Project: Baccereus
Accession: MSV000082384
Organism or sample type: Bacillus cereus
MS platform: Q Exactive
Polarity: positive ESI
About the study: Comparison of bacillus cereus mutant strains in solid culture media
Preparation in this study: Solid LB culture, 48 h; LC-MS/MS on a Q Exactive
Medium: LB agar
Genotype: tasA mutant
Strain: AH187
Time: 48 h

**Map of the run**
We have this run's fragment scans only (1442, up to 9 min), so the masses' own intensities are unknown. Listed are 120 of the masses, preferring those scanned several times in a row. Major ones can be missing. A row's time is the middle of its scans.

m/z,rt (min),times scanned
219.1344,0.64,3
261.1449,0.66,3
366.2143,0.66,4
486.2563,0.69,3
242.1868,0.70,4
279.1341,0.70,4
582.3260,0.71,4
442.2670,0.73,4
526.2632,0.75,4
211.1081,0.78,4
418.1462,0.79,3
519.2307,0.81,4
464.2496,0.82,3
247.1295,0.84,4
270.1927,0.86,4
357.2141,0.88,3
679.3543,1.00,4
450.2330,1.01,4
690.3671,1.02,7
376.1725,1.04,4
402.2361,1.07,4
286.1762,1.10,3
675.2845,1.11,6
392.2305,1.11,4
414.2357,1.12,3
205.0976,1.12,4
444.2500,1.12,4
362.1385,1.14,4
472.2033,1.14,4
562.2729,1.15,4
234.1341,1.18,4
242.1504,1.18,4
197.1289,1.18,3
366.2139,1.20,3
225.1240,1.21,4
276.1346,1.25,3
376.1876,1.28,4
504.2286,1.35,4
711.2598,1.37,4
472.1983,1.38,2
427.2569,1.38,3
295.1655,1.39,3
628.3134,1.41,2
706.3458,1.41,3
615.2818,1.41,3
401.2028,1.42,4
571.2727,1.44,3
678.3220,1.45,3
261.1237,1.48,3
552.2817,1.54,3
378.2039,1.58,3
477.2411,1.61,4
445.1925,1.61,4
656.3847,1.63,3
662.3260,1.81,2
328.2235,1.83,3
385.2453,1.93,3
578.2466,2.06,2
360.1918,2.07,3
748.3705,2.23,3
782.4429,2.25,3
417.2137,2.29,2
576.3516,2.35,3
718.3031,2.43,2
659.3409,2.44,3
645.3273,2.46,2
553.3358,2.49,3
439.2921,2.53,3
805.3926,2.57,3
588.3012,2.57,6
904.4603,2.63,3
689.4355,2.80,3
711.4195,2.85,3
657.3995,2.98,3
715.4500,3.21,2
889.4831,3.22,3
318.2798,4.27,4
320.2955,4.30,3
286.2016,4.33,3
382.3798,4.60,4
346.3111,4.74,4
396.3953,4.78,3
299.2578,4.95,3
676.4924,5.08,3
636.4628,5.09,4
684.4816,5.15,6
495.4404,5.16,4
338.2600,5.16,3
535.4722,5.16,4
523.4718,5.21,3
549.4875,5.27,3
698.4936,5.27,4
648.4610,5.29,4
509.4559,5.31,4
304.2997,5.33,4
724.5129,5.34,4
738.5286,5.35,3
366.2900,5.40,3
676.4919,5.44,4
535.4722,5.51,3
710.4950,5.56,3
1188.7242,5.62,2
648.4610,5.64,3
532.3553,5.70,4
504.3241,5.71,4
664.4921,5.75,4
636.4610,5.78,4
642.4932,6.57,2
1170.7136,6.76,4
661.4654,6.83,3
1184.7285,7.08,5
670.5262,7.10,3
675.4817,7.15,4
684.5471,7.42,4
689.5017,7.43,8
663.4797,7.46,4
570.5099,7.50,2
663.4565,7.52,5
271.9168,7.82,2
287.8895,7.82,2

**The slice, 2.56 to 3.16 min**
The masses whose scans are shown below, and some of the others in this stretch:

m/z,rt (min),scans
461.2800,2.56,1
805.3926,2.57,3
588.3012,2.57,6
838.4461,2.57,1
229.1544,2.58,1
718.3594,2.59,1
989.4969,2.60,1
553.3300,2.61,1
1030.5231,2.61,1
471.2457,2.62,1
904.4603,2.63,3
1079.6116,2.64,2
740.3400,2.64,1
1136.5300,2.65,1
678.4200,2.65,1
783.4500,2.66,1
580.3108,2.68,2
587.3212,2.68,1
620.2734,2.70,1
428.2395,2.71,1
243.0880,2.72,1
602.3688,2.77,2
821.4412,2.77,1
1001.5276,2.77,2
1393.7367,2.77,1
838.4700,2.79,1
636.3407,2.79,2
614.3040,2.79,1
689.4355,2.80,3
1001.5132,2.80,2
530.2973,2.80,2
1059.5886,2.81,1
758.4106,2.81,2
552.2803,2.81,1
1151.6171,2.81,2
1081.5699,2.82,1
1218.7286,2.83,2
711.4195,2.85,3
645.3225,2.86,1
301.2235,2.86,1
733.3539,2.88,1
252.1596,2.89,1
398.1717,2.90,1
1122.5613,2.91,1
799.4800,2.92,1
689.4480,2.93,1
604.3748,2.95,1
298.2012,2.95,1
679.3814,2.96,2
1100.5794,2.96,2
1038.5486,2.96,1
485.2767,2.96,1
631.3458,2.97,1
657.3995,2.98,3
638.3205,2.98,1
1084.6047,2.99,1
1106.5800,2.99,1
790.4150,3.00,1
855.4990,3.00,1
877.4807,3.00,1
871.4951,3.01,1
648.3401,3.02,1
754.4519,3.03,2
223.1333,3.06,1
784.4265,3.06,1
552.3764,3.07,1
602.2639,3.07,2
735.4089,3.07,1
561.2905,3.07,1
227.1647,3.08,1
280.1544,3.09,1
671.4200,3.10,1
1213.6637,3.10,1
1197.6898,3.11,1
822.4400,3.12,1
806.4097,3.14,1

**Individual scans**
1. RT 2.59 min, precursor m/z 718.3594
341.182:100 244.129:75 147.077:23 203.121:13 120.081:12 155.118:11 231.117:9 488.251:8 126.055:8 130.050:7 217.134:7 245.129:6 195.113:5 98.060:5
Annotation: [M+H]+ of C34H51N7O8S; a weak lead is CSCCC(NC(=O)C(N)C(C)C)C(=O)NC(Cc1ccccc1)C(=O)N1CCCC1C(=O)N1CCCC1C(=O)NC(CCC(N)=O)C(=O)O or something close to it. (p = 0.56).
Fragment ions:
- m/z 98.060 C5H8NO+
- m/z 120.081 C8H10N+
- m/z 126.055 C6H8NO2+
- m/z 130.050 C5H8NO3+
- m/z 147.077 C5H11N2O3+
- m/z 155.118 C8H15N2O+
- m/z 195.113 C10H15N2O2+
- m/z 203.121 C9H19N2OS+
- m/z 217.134 C13H17N2O+
- m/z 244.129 C10H18N3O4+
- m/z 245.129 C14H17N2O2+
- m/z 341.182 C15H25N4O5+

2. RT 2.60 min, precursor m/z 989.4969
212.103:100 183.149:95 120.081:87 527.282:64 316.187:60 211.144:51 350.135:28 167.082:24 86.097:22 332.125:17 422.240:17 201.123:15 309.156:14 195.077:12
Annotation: Low-mass fragments fit 167.082 C8H11N2O2+, 120.081 C8H10N+, 86.097 C5H12N+. Possible markers: 120.081 (phenylalanine immonium), 86.097 (leucine or isoleucine immonium). No formula scored well. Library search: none.

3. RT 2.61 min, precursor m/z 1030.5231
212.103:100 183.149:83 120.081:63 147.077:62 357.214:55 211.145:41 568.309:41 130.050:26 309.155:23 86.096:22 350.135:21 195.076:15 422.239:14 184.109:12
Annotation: Low-mass fragments fit 147.077 C5H11N2O3+, 130.050 C5H8NO3+, 120.081 C8H10N+, 86.096 C5H12N+. Possible markers: 120.081 (phenylalanine immonium), 86.096 (leucine or isoleucine immonium). No formula scored well. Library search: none.

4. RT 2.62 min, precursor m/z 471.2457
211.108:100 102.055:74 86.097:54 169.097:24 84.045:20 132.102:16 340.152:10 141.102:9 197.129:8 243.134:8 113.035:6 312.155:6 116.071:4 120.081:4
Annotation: Ion formula probably C21H35N4O8+. (p = 0.58).
Fragment ions:
- m/z 84.045 C4H6NO+
- m/z 86.097 C5H12N+
- m/z 102.055 C4H8NO2+
- m/z 113.035 C4H5N2O2+
- m/z 132.102 C6H14NO2+
- m/z 141.102 C7H13N2O+
- m/z 169.097 C8H13N2O2+
- m/z 197.129 C10H17N2O2+
- m/z 211.108 C10H15N2O3+
- m/z 243.134 C11H19N2O4+
- m/z 312.155 C14H22N3O5+
- m/z 340.152 C15H22N3O6+

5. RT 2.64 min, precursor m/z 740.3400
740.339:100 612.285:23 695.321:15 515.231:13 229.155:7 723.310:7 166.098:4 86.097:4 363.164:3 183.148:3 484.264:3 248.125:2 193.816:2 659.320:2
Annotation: Comes out with scan 1, and together they fit one molecule, C34H51N7O8S, as [M+H]+ there and [M+Na]+ here. The ion is then C34H51N7NaO8S+.
Fragment ions:
- m/z 86.097 C5H12N+
- m/z 166.098 C8H12N3O+
- m/z 229.155 C11H21N2O3+
- m/z 695.321 C33H48N6NaO7S+ (loss of CH3NO)
- m/z 740.339 C34H51N7NaO8S+ precursor

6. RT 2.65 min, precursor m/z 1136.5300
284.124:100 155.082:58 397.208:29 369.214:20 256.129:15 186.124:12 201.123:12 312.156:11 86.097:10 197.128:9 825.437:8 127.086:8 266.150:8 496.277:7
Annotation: Low-mass fragments fit 155.082 C7H11N2O2+, 127.086 C6H11N2O+, 86.097 C5H12N+. No formula scored well. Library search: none.

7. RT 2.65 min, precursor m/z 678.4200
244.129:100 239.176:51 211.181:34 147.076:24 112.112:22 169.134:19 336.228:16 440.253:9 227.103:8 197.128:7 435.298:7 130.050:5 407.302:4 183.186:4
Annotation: Ion formula probably C33H56N7O8+. (p = 0.65).
Fragment ions:
- m/z 112.112 C7H14N+
- m/z 130.050 C5H8NO3+
- m/z 147.076 C5H11N2O3+
- m/z 169.134 C9H17N2O+
- m/z 183.186 C11H23N2+
- m/z 197.128 C10H17N2O2+
- m/z 211.181 C12H23N2O+
- m/z 227.103 C10H15N2O4+
- m/z 239.176 C13H23N2O2+
- m/z 244.129 C10H18N3O4+
- m/z 336.228 C18H30N3O3+

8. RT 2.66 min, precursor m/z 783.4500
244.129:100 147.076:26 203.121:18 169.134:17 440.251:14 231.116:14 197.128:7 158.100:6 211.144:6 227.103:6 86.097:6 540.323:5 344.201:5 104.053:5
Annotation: Low-mass fragments fit 169.134 C9H17N2O+, 147.076 C5H11N2O3+, 86.097 C5H12N+. No formula scored well. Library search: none.

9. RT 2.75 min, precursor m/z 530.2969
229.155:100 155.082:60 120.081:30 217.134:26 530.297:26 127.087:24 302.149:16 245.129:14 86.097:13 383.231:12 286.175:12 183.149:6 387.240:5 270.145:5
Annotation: Ion C27H40N5O6+, likely [M+H]+ of C27H39N5O6; structure open. (p = 0.96). Likely class: Polypeptides.
Fragment ions:
- m/z 86.097 C5H12N+
- m/z 120.081 C8H10N+
- m/z 127.087 C6H11N2O+
- m/z 155.082 C7H11N2O2+
- m/z 183.149 C10H19N2O+
- m/z 217.134 C13H17N2O+
- m/z 229.155 C11H21N2O3+
- m/z 245.129 C14H17N2O2+
- m/z 270.145 C12H20N3O4+
- m/z 286.175 C13H24N3O4+
- m/z 302.149 C16H20N3O3+
- m/z 387.240 C21H31N4O3+
- m/z 530.297 C27H40N5O6+ precursor

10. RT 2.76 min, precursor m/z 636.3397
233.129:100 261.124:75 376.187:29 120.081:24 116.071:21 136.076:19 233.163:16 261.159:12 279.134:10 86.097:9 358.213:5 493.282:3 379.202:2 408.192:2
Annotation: Ion C34H46N5O7+, likely [M+H]+ of C34H45N5O7; structure open. (p = 1.00).
Ranked candidates for C34H45N5O7 [M+H]+:
- CC(C)CC(NC(=O)C(N)Cc1ccccc1)C(=O)N1CCCC1C(=O)NC(Cc1ccc(O)cc1)C(=O)N1CCCC1C(=O)O (in silico) (0.06)
- CCC(C)C(NC(=O)C(N)Cc1ccccc1)C(=O)N1CCCC1C(=O)NC(Cc1ccc(O)cc1)C(=O)N1CCCC1C(=O)O (in silico) (0.05)
- not listed (0.89)
Fragment ions:
- m/z 86.097 C5H12N+
- m/z 116.071 C5H10NO2+
- m/z 120.081 C8H10N+
- m/z 136.076 C8H10NO+
- m/z 233.129 C13H17N2O2+
- m/z 261.124 C14H17N2O3+
- m/z 261.159 C15H21N2O2+
- m/z 279.134 C14H19N2O4+
- m/z 358.213 C20H28N3O3+
- m/z 376.187 C19H26N3O5+

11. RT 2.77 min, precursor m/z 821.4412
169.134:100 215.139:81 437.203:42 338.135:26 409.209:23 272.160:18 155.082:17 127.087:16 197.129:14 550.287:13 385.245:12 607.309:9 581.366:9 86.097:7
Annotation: Ion C38H61N8O12+, likely [M+H]+ of C38H60N8O12; structure open. (p = 0.93). Likely class: Polypeptides.
Ranked candidates for C38H60N8O12 [M+H]+:
- CC(C)CC(NC(=O)C(NC(=O)C1CCCN1C(=O)C(CCC(=O)O)NC(=O)C1CCC(=O)N1)C(C)C)C(=O)NCC(=O)N1CCCC1C(=O)NC(C(=O)O)C(C)C (in silico) (0.17)
- not listed (0.83)
Fragment ions:
- m/z 86.097 C5H12N+
- m/z 127.087 C6H11N2O+
- m/z 155.082 C7H11N2O2+
- m/z 169.134 C9H17N2O+
- m/z 197.129 C10H17N2O2+
- m/z 215.139 C10H19N2O3+
- m/z 272.160 C12H22N3O4+
- m/z 338.135 C15H20N3O6+

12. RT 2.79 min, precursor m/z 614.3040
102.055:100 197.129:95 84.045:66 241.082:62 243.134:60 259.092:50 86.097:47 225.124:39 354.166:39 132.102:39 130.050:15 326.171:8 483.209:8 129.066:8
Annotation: Ion C27H44N5O11+, likely [M+H]+ of C27H43N5O11; structure open. (p = 0.96). Likely class: Polypeptides.
Ranked candidates for C27H43N5O11 [M+H]+:
- CC(C)CC(NC(=O)C(CCC(=O)O)NC(=O)C(CCC(=O)O)NC(=O)C(CC(C)C)NC(=O)C1CCC(=O)N1)C(=O)O (in silico) (0.11)
- CCC(C)C(NC(=O)C(CCC(=O)O)NC(=O)C(CCC(=O)O)NC(=O)C(NC(=O)C1CCC(=O)N1)C(C)CC)C(=O)O (in silico) (0.05)
- not listed (0.84)
Fragment ions:
- m/z 84.045 C4H6NO+
- m/z 86.097 C5H12N+
- m/z 102.055 C4H8NO2+
- m/z 129.066 C5H9N2O2+
- m/z 130.050 C5H8NO3+
- m/z 132.102 C6H14NO2+
- m/z 197.129 C10H17N2O2+
- m/z 225.124 C11H17N2O3+
- m/z 241.082 C10H13N2O5+
- m/z 243.134 C11H19N2O4+
- m/z 259.092 C10H15N2O6+
- m/z 326.171 C15H24N3O5+
- m/z 354.166 C16H24N3O6+
- m/z 483.209 C21H31N4O9+

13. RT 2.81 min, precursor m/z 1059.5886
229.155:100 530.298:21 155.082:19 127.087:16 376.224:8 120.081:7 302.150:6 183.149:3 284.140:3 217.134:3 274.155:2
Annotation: Elutes with scan 9, and together they fit one molecule, C27H39N5O6, as [M+H]+ there and [2M+H]+ here. The ion is then C54H79N10O12+.
Fragment ions:
- m/z 120.081 C8H10N+
- m/z 127.087 C6H11N2O+
- m/z 155.082 C7H11N2O2+
- m/z 229.155 C11H21N2O3+
- m/z 302.150 C16H20N3O3+

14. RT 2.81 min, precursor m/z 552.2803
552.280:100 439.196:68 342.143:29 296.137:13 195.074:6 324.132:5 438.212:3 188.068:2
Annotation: Comes out with scan 9, and together they fit one molecule, C27H39N5O6, as [M+H]+ there and [M+Na]+ here. [M+Na]+ of C27H39N5O6; a weak lead is CC(C)CC(NC(=O)C1CCCN1C(=O)C(Cc1ccccc1)NC(=O)C1CCCN1C(=O)CN)C(=O)O or something close to it. (p = 0.52). Likely class: Polypeptides.
Fragment ions:
- m/z 195.074 C7H12N2NaO3+
- m/z 324.132 C16H19N3NaO3+
- m/z 342.143 C16H21N3NaO4+
- m/z 438.212 C21H29N5NaO4+
- m/z 439.196 C21H28N4NaO5+
- m/z 552.280 C27H39N5NaO6+ precursor

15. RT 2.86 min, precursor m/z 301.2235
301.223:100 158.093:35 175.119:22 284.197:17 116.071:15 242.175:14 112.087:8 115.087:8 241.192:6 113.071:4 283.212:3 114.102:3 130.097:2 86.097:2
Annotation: Ion C14H29N4O3+, likely [M+H]+ of C14H28N4O3; structure open. (p = 0.99). Likely class: Carboxylic acids and derivatives.
Fragment ions:
- m/z 86.097 C5H12N+
- m/z 112.087 C5H10N3+
- m/z 113.071 C5H9N2O+
- m/z 114.102 C5H12N3+
- m/z 115.087 C5H11N2O+
- m/z 116.071 C5H10NO2+
- m/z 130.097 C5H12N3O+
- m/z 158.093 C6H12N3O2+
- m/z 175.119 C6H15N4O2+
- m/z 241.192 C13H25N2O2+ (loss of CH4N2O)
- m/z 242.175 C13H24NO3+ (loss of CH5N3)
- m/z 283.212 C14H27N4O2+ (loss of H2O)
- m/z 284.197 C14H26N3O3+ (loss of NH3)
- m/z 301.223 C14H29N4O3+ precursor

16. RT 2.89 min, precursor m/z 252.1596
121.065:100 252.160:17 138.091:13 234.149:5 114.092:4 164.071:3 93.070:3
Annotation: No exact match. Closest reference: 3-hydroxypentanoyl tyramine, CCC(O)CC(=O)NCCc1ccc(O)cc1 ([M+H]+ 238.1438), shifted by +14.0157 (+CH2). So [M+H]+ of C14H21NO3. Likely change: one more CH2 (methylated form or homolog).
Fragment ions:
- m/z 93.070 C7H9+
- m/z 114.092 C6H12NO+
- m/z 121.065 C8H9O+
- m/z 138.091 C8H12NO+
- m/z 164.071 C9H10NO2+ (loss of C5H12O)
- m/z 234.149 C14H20NO2+ (loss of H2O)
- m/z 252.160 C14H22NO3+ precursor

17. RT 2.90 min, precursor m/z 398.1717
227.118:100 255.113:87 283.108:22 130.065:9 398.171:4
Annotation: Ion C21H24N3O5+, likely [M+H]+ of C21H23N3O5; structure open. (p = 0.95). Likely class: Carboxylic acids and derivatives.
Fragment ions:
- m/z 130.065 C9H8N+
- m/z 227.118 C14H15N2O+
- m/z 255.113 C15H15N2O2+
- m/z 283.108 C16H15N2O3+
- m/z 398.171 C21H24N3O5+ precursor

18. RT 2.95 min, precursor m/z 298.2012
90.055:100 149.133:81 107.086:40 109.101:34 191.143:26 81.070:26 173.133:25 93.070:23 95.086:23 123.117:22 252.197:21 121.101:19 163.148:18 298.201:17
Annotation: The ion is C16H28NO4+. (p = 0.99). Likely class: Carboxylic acids and derivatives.
Fragment ions:
- m/z 81.070 C6H9+
- m/z 90.055 C3H8NO2+
- m/z 93.070 C7H9+
- m/z 95.086 C7H11+
- m/z 107.086 C8H11+
- m/z 109.101 C8H13+
- m/z 121.101 C9H13+
- m/z 123.117 C9H15+
- m/z 149.133 C11H17+
- m/z 163.148 C12H19+
- m/z 173.133 C13H17+
- m/z 191.143 C13H19O+
- m/z 252.197 C15H26NO2+ (loss of CH2O2)
- m/z 298.201 C16H28NO4+ precursor

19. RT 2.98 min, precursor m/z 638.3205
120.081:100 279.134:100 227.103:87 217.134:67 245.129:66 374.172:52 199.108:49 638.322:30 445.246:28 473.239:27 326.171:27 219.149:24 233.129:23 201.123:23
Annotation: Ion C33H44N5O8+, likely [M+H]+ of C33H43N5O8; structure open. (p = 0.99).
Fragment ions:
- m/z 120.081 C8H10N+
- m/z 199.108 C9H15N2O3+
- m/z 201.123 C9H17N2O3+
- m/z 217.134 C13H17N2O+
- m/z 219.149 C13H19N2O+
- m/z 227.103 C10H15N2O4+
- m/z 233.129 C13H17N2O2+
- m/z 245.129 C14H17N2O2+
- m/z 279.134 C14H19N2O4+
- m/z 326.171 C15H24N3O5+
- m/z 374.172 C19H24N3O5+
- m/z 445.246 C23H33N4O5+
- m/z 473.239 C24H33N4O6+
- m/z 638.322 C33H44N5O8+ precursor

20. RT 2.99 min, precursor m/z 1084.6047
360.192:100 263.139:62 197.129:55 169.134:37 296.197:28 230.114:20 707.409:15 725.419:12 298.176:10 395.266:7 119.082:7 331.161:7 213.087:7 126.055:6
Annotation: [M+H]+ of C52H81N11O14; a weak lead is CC(C)C(NC(=O)C(NC(=O)C1CCCN1C(=O)C(NC(=O)C(CCC(N)=O)NC(=O)C(N)C(C)O)C(C)O)C(C)C)C(=O)NC(C(=O)N1CCCC1C(=O)N1CCCC1C(=O)NC(Cc1ccccc1)C(=O)O)C(C)C or something close to it. (p = 0.51). Likely class: Carboxylic acids and derivatives.
Ranked candidates for C52H81N11O14 [M+H]+:
- CC(C)C(NC(=O)C(NC(=O)C1CCCN1C(=O)C(NC(=O)C(CCC(N)=O)NC(=O)C(N)C(C)O)C(C)O)C(C)C)C(=O)NC(C(=O)N1CCCC1C(=O)N1CCCC1C(=O)NC(Cc1ccccc1)C(=O)O)C(C)C (0.35)
- not listed (0.65)
Fragment ions:
- m/z 119.082 C4H11N2O2+
- m/z 126.055 C6H8NO2+
- m/z 169.134 C9H17N2O+
- m/z 197.129 C10H17N2O2+
- m/z 213.087 C9H13N2O4+
- m/z 230.114 C9H16N3O4+
- m/z 263.139 C14H19N2O3+
- m/z 296.197 C15H26N3O3+
- m/z 298.176 C14H24N3O4+

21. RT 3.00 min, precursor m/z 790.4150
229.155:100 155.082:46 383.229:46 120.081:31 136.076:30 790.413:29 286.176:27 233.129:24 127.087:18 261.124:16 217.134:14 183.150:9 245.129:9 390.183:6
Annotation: Likely CCC(C)C(NC(=O)C1CCCN1C(=O)CNC(=O)C1CCCN1C(=O)C(Cc1ccccc1)NC(=O)C1CCCN1C(=O)C(N)Cc1ccc(O)cc1)C(=O)O or a close isomer (C41H55N7O9, [M+H]+). (p = 0.76).
Fragment ions:
- m/z 120.081 C8H10N+
- m/z 127.087 C6H11N2O+
- m/z 136.076 C8H10NO+
- m/z 155.082 C7H11N2O2+
- m/z 183.150 C10H19N2O+
- m/z 217.134 C13H17N2O+
- m/z 229.155 C11H21N2O3+
- m/z 233.129 C13H17N2O2+
- m/z 245.129 C14H17N2O2+
- m/z 261.124 C14H17N2O3+
- m/z 286.176 C13H24N3O4+
- m/z 390.183 C23H24N3O3+
- m/z 790.413 C41H56N7O9+ precursor

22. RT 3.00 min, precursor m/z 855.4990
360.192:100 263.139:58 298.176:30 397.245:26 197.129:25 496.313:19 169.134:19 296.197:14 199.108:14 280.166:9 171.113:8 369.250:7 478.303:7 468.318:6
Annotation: [M+H]+ of C43H66N8O10; a weak lead is CC(C)C(NC(=O)C(NC(=O)C1CCCN1C(=O)C(N)C(C)O)C(C)C)C(=O)NC(C(=O)N1CCCC1C(=O)N1CCCC1C(=O)NC(Cc1ccccc1)C(=O)O)C(C)C or something close to it. (p = 0.64).
Fragment ions:
- m/z 169.134 C9H17N2O+
- m/z 171.113 C8H15N2O2+
- m/z 197.129 C10H17N2O2+
- m/z 199.108 C9H15N2O3+
- m/z 263.139 C14H19N2O3+
- m/z 280.166 C14H22N3O3+
- m/z 296.197 C15H26N3O3+
- m/z 298.176 C14H24N3O4+

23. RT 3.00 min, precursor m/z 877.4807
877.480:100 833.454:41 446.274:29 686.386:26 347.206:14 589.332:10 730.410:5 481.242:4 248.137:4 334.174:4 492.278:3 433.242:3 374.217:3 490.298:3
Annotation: Elutes with scan 22, and the two masses fit one molecule, C43H66N8O10, as [M+H]+ there and [M+Na]+ here. So this ion is probably C43H66N8NaO10+.
Ranked candidates for C43H66N8O10 [M+Na]+:
- CC(C)C(NC(=O)C(NC(=O)C1CCCN1C(=O)C(N)C(C)O)C(C)C)C(=O)NC(C(=O)N1CCCC1C(=O)N1CCCC1C(=O)NC(Cc1ccccc1)C(=O)O)C(C)C (0.48)
- not listed (0.52)
Fragment ions:
- m/z 248.137 C11H19N3NaO2+
- m/z 730.410 C34H57N7NaO9+
- m/z 877.480 C43H66N8NaO10+ precursor

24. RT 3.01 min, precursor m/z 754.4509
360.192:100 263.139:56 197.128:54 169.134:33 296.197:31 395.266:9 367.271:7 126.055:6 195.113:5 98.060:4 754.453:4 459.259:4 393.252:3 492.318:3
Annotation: Ion C39H60N7O8+, likely [M+H]+ of C39H59N7O8; structure open. (p = 0.88). Likely class: Polypeptides.
Ranked candidates for C39H59N7O8 [M+H]+:
- CC(C)C(N)C(=O)N1CCCC1C(=O)NC(C(=O)NC(C(=O)N1CCCC1C(=O)N1CCCC1C(=O)NC(Cc1ccccc1)C(=O)O)C(C)C)C(C)C (in silico) (0.12)
- not listed (0.88)
Fragment ions:
- m/z 98.060 C5H8NO+
- m/z 126.055 C6H8NO2+
- m/z 169.134 C9H17N2O+
- m/z 195.113 C10H15N2O2+
- m/z 197.128 C10H17N2O2+
- m/z 263.139 C14H19N2O3+
- m/z 296.197 C15H26N3O3+
- m/z 367.271 C19H35N4O3+
- m/z 754.453 C39H60N7O8+ precursor

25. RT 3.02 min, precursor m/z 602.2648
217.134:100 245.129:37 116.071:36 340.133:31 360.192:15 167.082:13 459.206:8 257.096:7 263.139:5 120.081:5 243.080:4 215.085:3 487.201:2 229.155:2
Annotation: Ion C29H40N5O7S+, likely [M+H]+ of C29H39N5O7S; structure open. (p = 1.00).
Ranked candidates for C29H39N5O7S [M+H]+:
- CSCCC(NC(=O)C1CCC(=O)N1)C(=O)N1CCCC1C(=O)NC(Cc1ccccc1)C(=O)N1CCCC1C(=O)O (in silico) (0.22)
- not listed (0.78)
Fragment ions:
- m/z 116.071 C5H10NO2+
- m/z 120.081 C8H10N+
- m/z 167.082 C8H11N2O2+
- m/z 217.134 C13H17N2O+
- m/z 245.129 C14H17N2O2+
- m/z 263.139 C14H19N2O3+
- m/z 340.133 C15H22N3O4S+
- m/z 459.206 C23H31N4O4S+

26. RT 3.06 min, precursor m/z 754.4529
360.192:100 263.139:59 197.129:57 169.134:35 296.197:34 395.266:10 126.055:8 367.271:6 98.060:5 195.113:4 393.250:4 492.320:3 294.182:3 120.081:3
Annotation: The ion is C39H60N7O8+. (p = 0.92). Likely class: Polypeptides.
Fragment ions:
- m/z 98.060 C5H8NO+
- m/z 126.055 C6H8NO2+
- m/z 169.134 C9H17N2O+
- m/z 195.113 C10H15N2O2+
- m/z 197.129 C10H17N2O2+
- m/z 263.139 C14H19N2O3+
- m/z 296.197 C15H26N3O3+
- m/z 367.271 C19H35N4O3+

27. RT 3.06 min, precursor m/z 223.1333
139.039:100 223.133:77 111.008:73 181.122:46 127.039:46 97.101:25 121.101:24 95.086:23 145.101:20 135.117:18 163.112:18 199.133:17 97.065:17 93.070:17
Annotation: The ion is C13H19O3+. (p = 0.92).
Fragment ions:
- m/z 93.070 C7H9+
- m/z 95.086 C7H11+
- m/z 97.065 C6H9O+
- m/z 97.101 C7H13+
- m/z 111.008 C5H3O3+
- m/z 121.101 C9H13+
- m/z 127.039 C6H7O3+ (loss of C7H12)
- m/z 135.117 C10H15+ (loss of C3H4O3)
- m/z 139.039 C7H7O3+ (loss of C6H12)
- m/z 145.101 C11H13+ (loss of C2H6O3)
- m/z 163.112 C11H15O+ (loss of C2H4O2)
- m/z 181.122 C11H17O2+ (loss of C2H2O)
- m/z 223.133 C13H19O3+ precursor

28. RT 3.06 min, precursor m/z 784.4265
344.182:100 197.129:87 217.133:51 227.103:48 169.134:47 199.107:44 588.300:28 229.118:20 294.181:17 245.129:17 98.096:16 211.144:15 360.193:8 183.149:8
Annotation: Ion C39H58N7O10+, likely [M+H]+ of C39H57N7O10; structure open. (p = 0.94). Likely class: Carboxylic acids and derivatives.
Ranked candidates for C39H57N7O10 [M+H]+:
- CC(C)C(NC(=O)C(CCC(=O)O)NC(=O)C1CCCN1C(=O)C(Cc1ccccc1)NC(=O)C1CCCN1C(=O)C(NC(=O)C1CCCN1)C(C)C)C(=O)O (in silico) (0.07)
- CC(C)C(N)C(=O)N1CCCC1C(=O)N1CCCC1C(=O)NC(Cc1ccccc1)C(=O)N1CCCC1C(=O)NC(CCC(=O)O)C(=O)NC(C(=O)O)C(C)C (in silico) (0.04)
- not listed (0.89)
Fragment ions:
- m/z 98.096 C6H12N+
- m/z 169.134 C9H17N2O+
- m/z 183.149 C10H19N2O+
- m/z 197.129 C10H17N2O2+
- m/z 199.107 C9H15N2O3+
- m/z 211.144 C11H19N2O2+
- m/z 217.133 C13H17N2O+
- m/z 227.103 C10H15N2O4+
- m/z 229.118 C10H17N2O4+
- m/z 245.129 C14H17N2O2+
- m/z 294.181 C15H24N3O3+
- m/z 588.300 C24H42N7O10+

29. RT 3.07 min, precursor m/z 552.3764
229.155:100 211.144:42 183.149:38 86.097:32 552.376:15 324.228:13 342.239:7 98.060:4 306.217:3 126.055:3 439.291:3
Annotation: Ion C28H50N5O6+, likely [M+H]+ of C28H49N5O6; structure open. (p = 1.00). Likely class: Carboxylic acids and derivatives.
Ranked candidates for C28H49N5O6 [M+H]+:
- CC(C)CC(N)C(=O)N1CCCC1C(=O)NC(CC(C)C)C(=O)N1CCCC1C(=O)NC(CC(C)C)C(=O)O (0.33)
- CCC(C)C(N)C(=O)N1CCCC1C(=O)NC(C(=O)N1CCCC1C(=O)NC(C(=O)O)C(C)CC)C(C)CC (in silico) (0.10)
- not listed (0.57)
Fragment ions:
- m/z 86.097 C5H12N+
- m/z 183.149 C10H19N2O+
- m/z 211.144 C11H19N2O2+
- m/z 229.155 C11H21N2O3+
- m/z 324.228 C17H30N3O3+
- m/z 342.239 C17H32N3O4+
- m/z 552.376 C28H50N5O6+ precursor

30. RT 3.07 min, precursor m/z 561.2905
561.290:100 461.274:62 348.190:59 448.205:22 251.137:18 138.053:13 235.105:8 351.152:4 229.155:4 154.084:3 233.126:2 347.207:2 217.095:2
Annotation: Candidate ion formulas, none certain: C26H42N4NaO8+ 0.14. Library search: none.

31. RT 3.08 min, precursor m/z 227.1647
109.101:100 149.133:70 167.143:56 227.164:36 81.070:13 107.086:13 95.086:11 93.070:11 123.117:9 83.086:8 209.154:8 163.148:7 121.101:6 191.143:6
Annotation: Level 3: related to the [M+H]+ ion of 3-hydroxy-8-undecenoic acid, CCC=CCCCCC(O)CC(=O)O, with +C2H2 (+26.0157 Da). Ion C13H23O3+, neutral C13H22O3. Treat the relationship as a lead only.
Fragment ions:
- m/z 81.070 C6H9+
- m/z 83.086 C6H11+
- m/z 93.070 C7H9+
- m/z 95.086 C7H11+
- m/z 107.086 C8H11+
- m/z 109.101 C8H13+
- m/z 121.101 C9H13+
- m/z 123.117 C9H15+
- m/z 149.133 C11H17+ (loss of C2H6O3)
- m/z 163.148 C12H19+ (loss of CH2O2 + H2O)
- m/z 167.143 C11H19O+ (loss of C2H4O2)
- m/z 191.143 C13H19O+ (loss of 2 H2O)
- m/z 209.154 C13H21O2+ (loss of H2O)
- m/z 227.164 C13H23O3+ precursor

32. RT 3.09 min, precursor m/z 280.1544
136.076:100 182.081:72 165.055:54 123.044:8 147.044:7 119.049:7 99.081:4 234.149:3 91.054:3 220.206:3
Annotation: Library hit: CCCCCC(=O)NC(Cc1ccc(O)cc1)C(=O)O; C15H21NO4; [M+H]+.
Fragment ions:
- m/z 91.054 C7H7+ benzyl/tropylium
- m/z 99.081 C6H11O+
- m/z 119.049 C8H7O+
- m/z 123.044 C7H7O2+
- m/z 136.076 C8H10NO+ tyrosine immonium
- m/z 147.044 C9H7O2+
- m/z 165.055 C9H9O3+ (*C(Cc1ccc(O)cc1)C(=O)O)
- m/z 182.081 C9H12NO3+ (loss of C6H10O)
- m/z 234.149 C14H20NO2+ (loss of CH2O2)

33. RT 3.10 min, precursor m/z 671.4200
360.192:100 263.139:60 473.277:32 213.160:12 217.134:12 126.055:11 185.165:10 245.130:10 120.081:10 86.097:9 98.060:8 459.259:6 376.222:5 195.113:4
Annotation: Low-mass fragments fit 126.055 C6H8NO2+, 120.081 C8H10N+, 98.060 C5H8NO+, 86.097 C5H12N+. No formula scored well. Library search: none.

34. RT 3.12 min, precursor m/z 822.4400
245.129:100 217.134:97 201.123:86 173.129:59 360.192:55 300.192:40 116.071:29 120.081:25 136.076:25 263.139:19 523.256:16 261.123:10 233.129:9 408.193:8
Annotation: Ion C42H60N7O10+, likely [M+H]+ of C42H59N7O10; structure open. (p = 0.97). Likely class: Carboxylic acids and derivatives.
Ranked candidates for C42H59N7O10 [M+H]+:
- CC(C)CC(NC(=O)C(N)CO)C(=O)NC(C(=O)NC(Cc1ccc(O)cc1)C(=O)N1CCCC1C(=O)NC(Cc1ccccc1)C(=O)N1CCCC1C(=O)O)C(C)C (in silico) (0.08)
- CCC(C)C(NC(=O)C(N)CO)C(=O)NC(C(=O)NC(Cc1ccc(O)cc1)C(=O)N1CCCC1C(=O)NC(Cc1ccccc1)C(=O)N1CCCC1C(=O)O)C(C)C (in silico) (0.03)
- not listed (0.89)
Fragment ions:
- m/z 116.071 C5H10NO2+
- m/z 120.081 C8H10N+
- m/z 136.076 C8H10NO+
- m/z 173.129 C8H17N2O2+
- m/z 201.123 C9H17N2O3+
- m/z 217.134 C13H17N2O+
- m/z 233.129 C13H17N2O2+
- m/z 245.129 C14H17N2O2+
- m/z 261.123 C14H17N2O3+
- m/z 263.139 C14H19N2O3+
- m/z 300.192 C14H26N3O4+

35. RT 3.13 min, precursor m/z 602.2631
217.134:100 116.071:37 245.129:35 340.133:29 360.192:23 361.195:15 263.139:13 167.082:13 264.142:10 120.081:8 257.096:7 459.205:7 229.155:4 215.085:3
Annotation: Ion C29H40N5O7S+, likely [M+H]+ of C29H39N5O7S; structure open. (p = 0.99).
Ranked candidates for C29H39N5O7S [M+H]+:
- CSCCC(NC(=O)C1CCC(=O)N1)C(=O)N1CCCC1C(=O)NC(Cc1ccccc1)C(=O)N1CCCC1C(=O)O (in silico) (0.22)
- not listed (0.78)
Fragment ions:
- m/z 116.071 C5H10NO2+
- m/z 120.081 C8H10N+
- m/z 167.082 C8H11N2O2+
- m/z 217.134 C13H17N2O+
- m/z 245.129 C14H17N2O2+
- m/z 263.139 C14H19N2O3+
- m/z 264.142 C15H22NOS+
- m/z 340.133 C15H22N3O4S+
- m/z 459.205 C23H31N4O4S+

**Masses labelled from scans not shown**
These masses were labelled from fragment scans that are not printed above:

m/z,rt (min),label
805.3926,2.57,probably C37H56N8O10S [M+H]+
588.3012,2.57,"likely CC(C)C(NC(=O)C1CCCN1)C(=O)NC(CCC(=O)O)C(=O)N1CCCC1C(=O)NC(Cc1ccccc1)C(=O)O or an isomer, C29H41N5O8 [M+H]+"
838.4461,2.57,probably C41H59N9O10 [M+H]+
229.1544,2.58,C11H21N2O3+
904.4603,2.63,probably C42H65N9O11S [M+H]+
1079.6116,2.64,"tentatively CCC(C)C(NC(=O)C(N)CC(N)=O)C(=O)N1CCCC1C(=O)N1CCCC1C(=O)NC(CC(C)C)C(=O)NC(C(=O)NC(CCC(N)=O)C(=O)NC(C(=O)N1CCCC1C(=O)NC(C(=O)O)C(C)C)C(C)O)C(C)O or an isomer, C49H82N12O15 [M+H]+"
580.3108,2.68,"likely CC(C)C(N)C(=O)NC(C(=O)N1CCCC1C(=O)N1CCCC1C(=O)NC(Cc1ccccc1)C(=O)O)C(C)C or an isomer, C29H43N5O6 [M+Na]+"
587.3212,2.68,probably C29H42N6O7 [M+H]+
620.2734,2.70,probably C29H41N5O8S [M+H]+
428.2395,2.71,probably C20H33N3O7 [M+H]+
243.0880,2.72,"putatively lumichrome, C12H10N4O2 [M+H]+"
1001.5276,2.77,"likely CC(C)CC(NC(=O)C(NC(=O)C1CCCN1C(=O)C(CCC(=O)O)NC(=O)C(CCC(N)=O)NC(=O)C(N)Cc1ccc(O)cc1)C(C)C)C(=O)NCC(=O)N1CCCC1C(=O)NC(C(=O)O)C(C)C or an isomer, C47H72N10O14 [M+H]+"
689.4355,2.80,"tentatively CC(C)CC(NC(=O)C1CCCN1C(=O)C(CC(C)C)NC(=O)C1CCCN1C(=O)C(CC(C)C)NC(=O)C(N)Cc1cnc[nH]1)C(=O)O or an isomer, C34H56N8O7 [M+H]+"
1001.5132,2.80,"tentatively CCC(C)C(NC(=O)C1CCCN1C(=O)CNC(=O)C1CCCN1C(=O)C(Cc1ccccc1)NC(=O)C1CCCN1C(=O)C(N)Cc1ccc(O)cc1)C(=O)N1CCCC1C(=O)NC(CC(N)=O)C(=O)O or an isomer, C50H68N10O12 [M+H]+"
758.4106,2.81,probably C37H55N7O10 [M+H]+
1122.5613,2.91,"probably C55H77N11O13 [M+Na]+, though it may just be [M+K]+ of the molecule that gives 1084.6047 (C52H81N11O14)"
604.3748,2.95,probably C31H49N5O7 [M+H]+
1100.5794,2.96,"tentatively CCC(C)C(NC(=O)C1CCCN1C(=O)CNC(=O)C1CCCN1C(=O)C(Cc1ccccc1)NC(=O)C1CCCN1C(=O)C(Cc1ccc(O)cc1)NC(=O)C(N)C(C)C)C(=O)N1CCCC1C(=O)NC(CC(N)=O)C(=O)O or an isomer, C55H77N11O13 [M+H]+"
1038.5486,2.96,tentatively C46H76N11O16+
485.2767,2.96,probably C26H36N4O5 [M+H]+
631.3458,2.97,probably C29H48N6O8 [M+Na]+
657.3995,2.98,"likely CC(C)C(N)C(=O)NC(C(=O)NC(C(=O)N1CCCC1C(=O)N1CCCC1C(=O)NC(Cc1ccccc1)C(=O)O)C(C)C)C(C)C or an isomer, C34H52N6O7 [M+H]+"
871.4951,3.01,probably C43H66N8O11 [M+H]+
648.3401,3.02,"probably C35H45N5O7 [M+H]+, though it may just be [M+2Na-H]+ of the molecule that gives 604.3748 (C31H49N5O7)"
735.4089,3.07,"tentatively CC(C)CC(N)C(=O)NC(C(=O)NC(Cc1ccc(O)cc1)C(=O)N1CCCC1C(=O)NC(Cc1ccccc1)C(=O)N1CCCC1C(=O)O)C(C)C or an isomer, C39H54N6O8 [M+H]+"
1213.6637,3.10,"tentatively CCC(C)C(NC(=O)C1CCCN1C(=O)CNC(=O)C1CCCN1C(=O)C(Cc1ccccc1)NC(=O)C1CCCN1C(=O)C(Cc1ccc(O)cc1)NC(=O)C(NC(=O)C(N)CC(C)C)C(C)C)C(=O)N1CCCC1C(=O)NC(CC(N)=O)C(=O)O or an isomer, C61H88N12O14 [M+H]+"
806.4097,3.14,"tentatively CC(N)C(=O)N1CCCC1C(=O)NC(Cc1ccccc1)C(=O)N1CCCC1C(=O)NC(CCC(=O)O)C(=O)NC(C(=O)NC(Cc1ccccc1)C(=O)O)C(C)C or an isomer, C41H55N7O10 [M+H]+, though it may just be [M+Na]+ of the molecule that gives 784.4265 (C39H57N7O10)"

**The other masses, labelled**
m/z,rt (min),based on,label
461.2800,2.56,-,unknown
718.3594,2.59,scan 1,"tentatively CSCCC(NC(=O)C(N)C(C)C)C(=O)NC(Cc1ccccc1)C(=O)N1CCCC1C(=O)N1CCCC1C(=O)NC(CCC(N)=O)C(=O)O or an isomer, C34H51N7O8S [M+H]+"
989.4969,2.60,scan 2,unknown
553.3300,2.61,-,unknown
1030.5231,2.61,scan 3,unknown
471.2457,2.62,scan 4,tentatively C21H35N4O8+
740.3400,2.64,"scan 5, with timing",probably [M+Na]+ of the molecule that gives 718.3594 (C34H51N7O8S)
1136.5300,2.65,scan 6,unknown
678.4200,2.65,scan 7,tentatively C33H56N7O8+
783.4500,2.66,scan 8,unknown
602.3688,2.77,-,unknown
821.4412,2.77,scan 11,probably C38H60N8O12 [M+H]+
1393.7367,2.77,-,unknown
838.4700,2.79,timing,probably [M+NH4]+ of the molecule that gives 821.4412 (C38H60N8O12)
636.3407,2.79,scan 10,probably C34H45N5O7 [M+H]+
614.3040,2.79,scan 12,probably C27H43N5O11 [M+H]+
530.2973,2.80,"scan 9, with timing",probably [M+H]+ of the molecule that gives 552.2803 (C27H39N5O6)
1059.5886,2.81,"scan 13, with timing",probably [2M+H]+ of the molecule that gives 552.2803 (C27H39N5O6)
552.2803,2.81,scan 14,"tentatively CC(C)CC(NC(=O)C1CCCN1C(=O)C(Cc1ccccc1)NC(=O)C1CCCN1C(=O)CN)C(=O)O or an isomer, C27H39N5O6 [M+Na]+"
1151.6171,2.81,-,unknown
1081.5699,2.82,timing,probably [2M+Na]+ of the molecule that gives 552.2803 (C27H39N5O6)
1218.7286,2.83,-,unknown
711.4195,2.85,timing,probably [M+Na]+ of the molecule that gives 689.4355 (C34H56N8O7)
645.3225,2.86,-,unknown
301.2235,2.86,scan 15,probably C14H28N4O3 [M+H]+
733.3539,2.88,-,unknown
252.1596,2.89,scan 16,probably C14H21NO3 [M+H]+
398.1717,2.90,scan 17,probably C21H23N3O5 [M+H]+
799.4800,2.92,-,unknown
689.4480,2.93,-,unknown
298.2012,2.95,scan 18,C16H28NO4+
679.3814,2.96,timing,probably [M+Na]+ of the molecule that gives 657.3995 (C34H52N6O7)
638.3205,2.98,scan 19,probably C33H43N5O8 [M+H]+
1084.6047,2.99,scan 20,"tentatively CC(C)C(NC(=O)C(NC(=O)C1CCCN1C(=O)C(NC(=O)C(CCC(N)=O)NC(=O)C(N)C(C)O)C(C)O)C(C)C)C(=O)NC(C(=O)N1CCCC1C(=O)N1CCCC1C(=O)NC(Cc1ccccc1)C(=O)O)C(C)C or an isomer, C52H81N11O14 [M+H]+"
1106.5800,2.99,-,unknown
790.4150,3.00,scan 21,"likely CCC(C)C(NC(=O)C1CCCN1C(=O)CNC(=O)C1CCCN1C(=O)C(Cc1ccccc1)NC(=O)C1CCCN1C(=O)C(N)Cc1ccc(O)cc1)C(=O)O or an isomer, C41H55N7O9 [M+H]+"
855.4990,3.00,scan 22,"tentatively CC(C)C(NC(=O)C(NC(=O)C1CCCN1C(=O)C(N)C(C)O)C(C)C)C(=O)NC(C(=O)N1CCCC1C(=O)N1CCCC1C(=O)NC(Cc1ccccc1)C(=O)O)C(C)C or an isomer, C43H66N8O10 [M+H]+"
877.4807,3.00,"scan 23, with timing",probably [M+Na]+ of the molecule that gives 855.4990 (C43H66N8O10)
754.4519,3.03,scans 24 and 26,probably C39H59N7O8 [M+H]+
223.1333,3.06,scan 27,C13H19O3+
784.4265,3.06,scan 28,probably C39H57N7O10 [M+H]+
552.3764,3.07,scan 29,probably C28H49N5O6 [M+H]+
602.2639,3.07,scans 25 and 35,probably C29H39N5O7S [M+H]+
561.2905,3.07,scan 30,unknown
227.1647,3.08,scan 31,probably C13H22O3 [M+H]+
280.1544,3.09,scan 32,"putatively CCCCCC(=O)NC(Cc1ccc(O)cc1)C(=O)O, C15H21NO4 [M+H]+"
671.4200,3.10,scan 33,unknown
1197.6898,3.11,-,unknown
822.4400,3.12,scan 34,probably C42H59N7O10 [M+H]+

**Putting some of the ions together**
- At 2.59 min, 2 masses probably come from one molecule, tentatively CSCCC(NC(=O)C(N)C(C)C)C(=O)NC(Cc1ccccc1)C(=O)N1CCCC1C(=O)N1CCCC1C(=O)NC(CCC(N)=O)C(=O)O or an isomer (C34H51N7O8S): 718.3594 [M+H]+ and 740.3400 [M+Na]+.
- At 2.77 min, 2 masses probably come from one molecule, C38H60N8O12: 821.4412 [M+H]+ and 838.4700 [M+NH4]+.
- At 2.80 min, 2 masses probably come from one molecule, tentatively CC(C)CC(NC(=O)C1CCCN1C(=O)C(CC(C)C)NC(=O)C1CCCN1C(=O)C(CC(C)C)NC(=O)C(N)Cc1cnc[nH]1)C(=O)O or an isomer (C34H56N8O7): 689.4355 [M+H]+ and 711.4195 [M+Na]+.
- At 2.81 min, 4 masses probably come from one molecule, tentatively CC(C)CC(NC(=O)C1CCCN1C(=O)C(Cc1ccccc1)NC(=O)C1CCCN1C(=O)CN)C(=O)O or an isomer (C27H39N5O6): 552.2803 [M+Na]+, 530.2973 [M+H]+, 1059.5886 [2M+H]+ and 1081.5699 [2M+Na]+.
- At 2.98 min, 2 masses probably come from one molecule, likely CC(C)C(N)C(=O)NC(C(=O)NC(C(=O)N1CCCC1C(=O)N1CCCC1C(=O)NC(Cc1ccccc1)C(=O)O)C(C)C)C(C)C or an isomer (C34H52N6O7): 657.3995 [M+H]+ and 679.3814 [M+Na]+.
- At 3.00 min, 2 masses probably come from one molecule, tentatively CC(C)C(NC(=O)C(NC(=O)C1CCCN1C(=O)C(N)C(C)O)C(C)C)C(=O)NC(C(=O)N1CCCC1C(=O)N1CCCC1C(=O)NC(Cc1ccccc1)C(=O)O)C(C)C or an isomer (C43H66N8O10): 855.4990 [M+H]+ and 877.4807 [M+Na]+.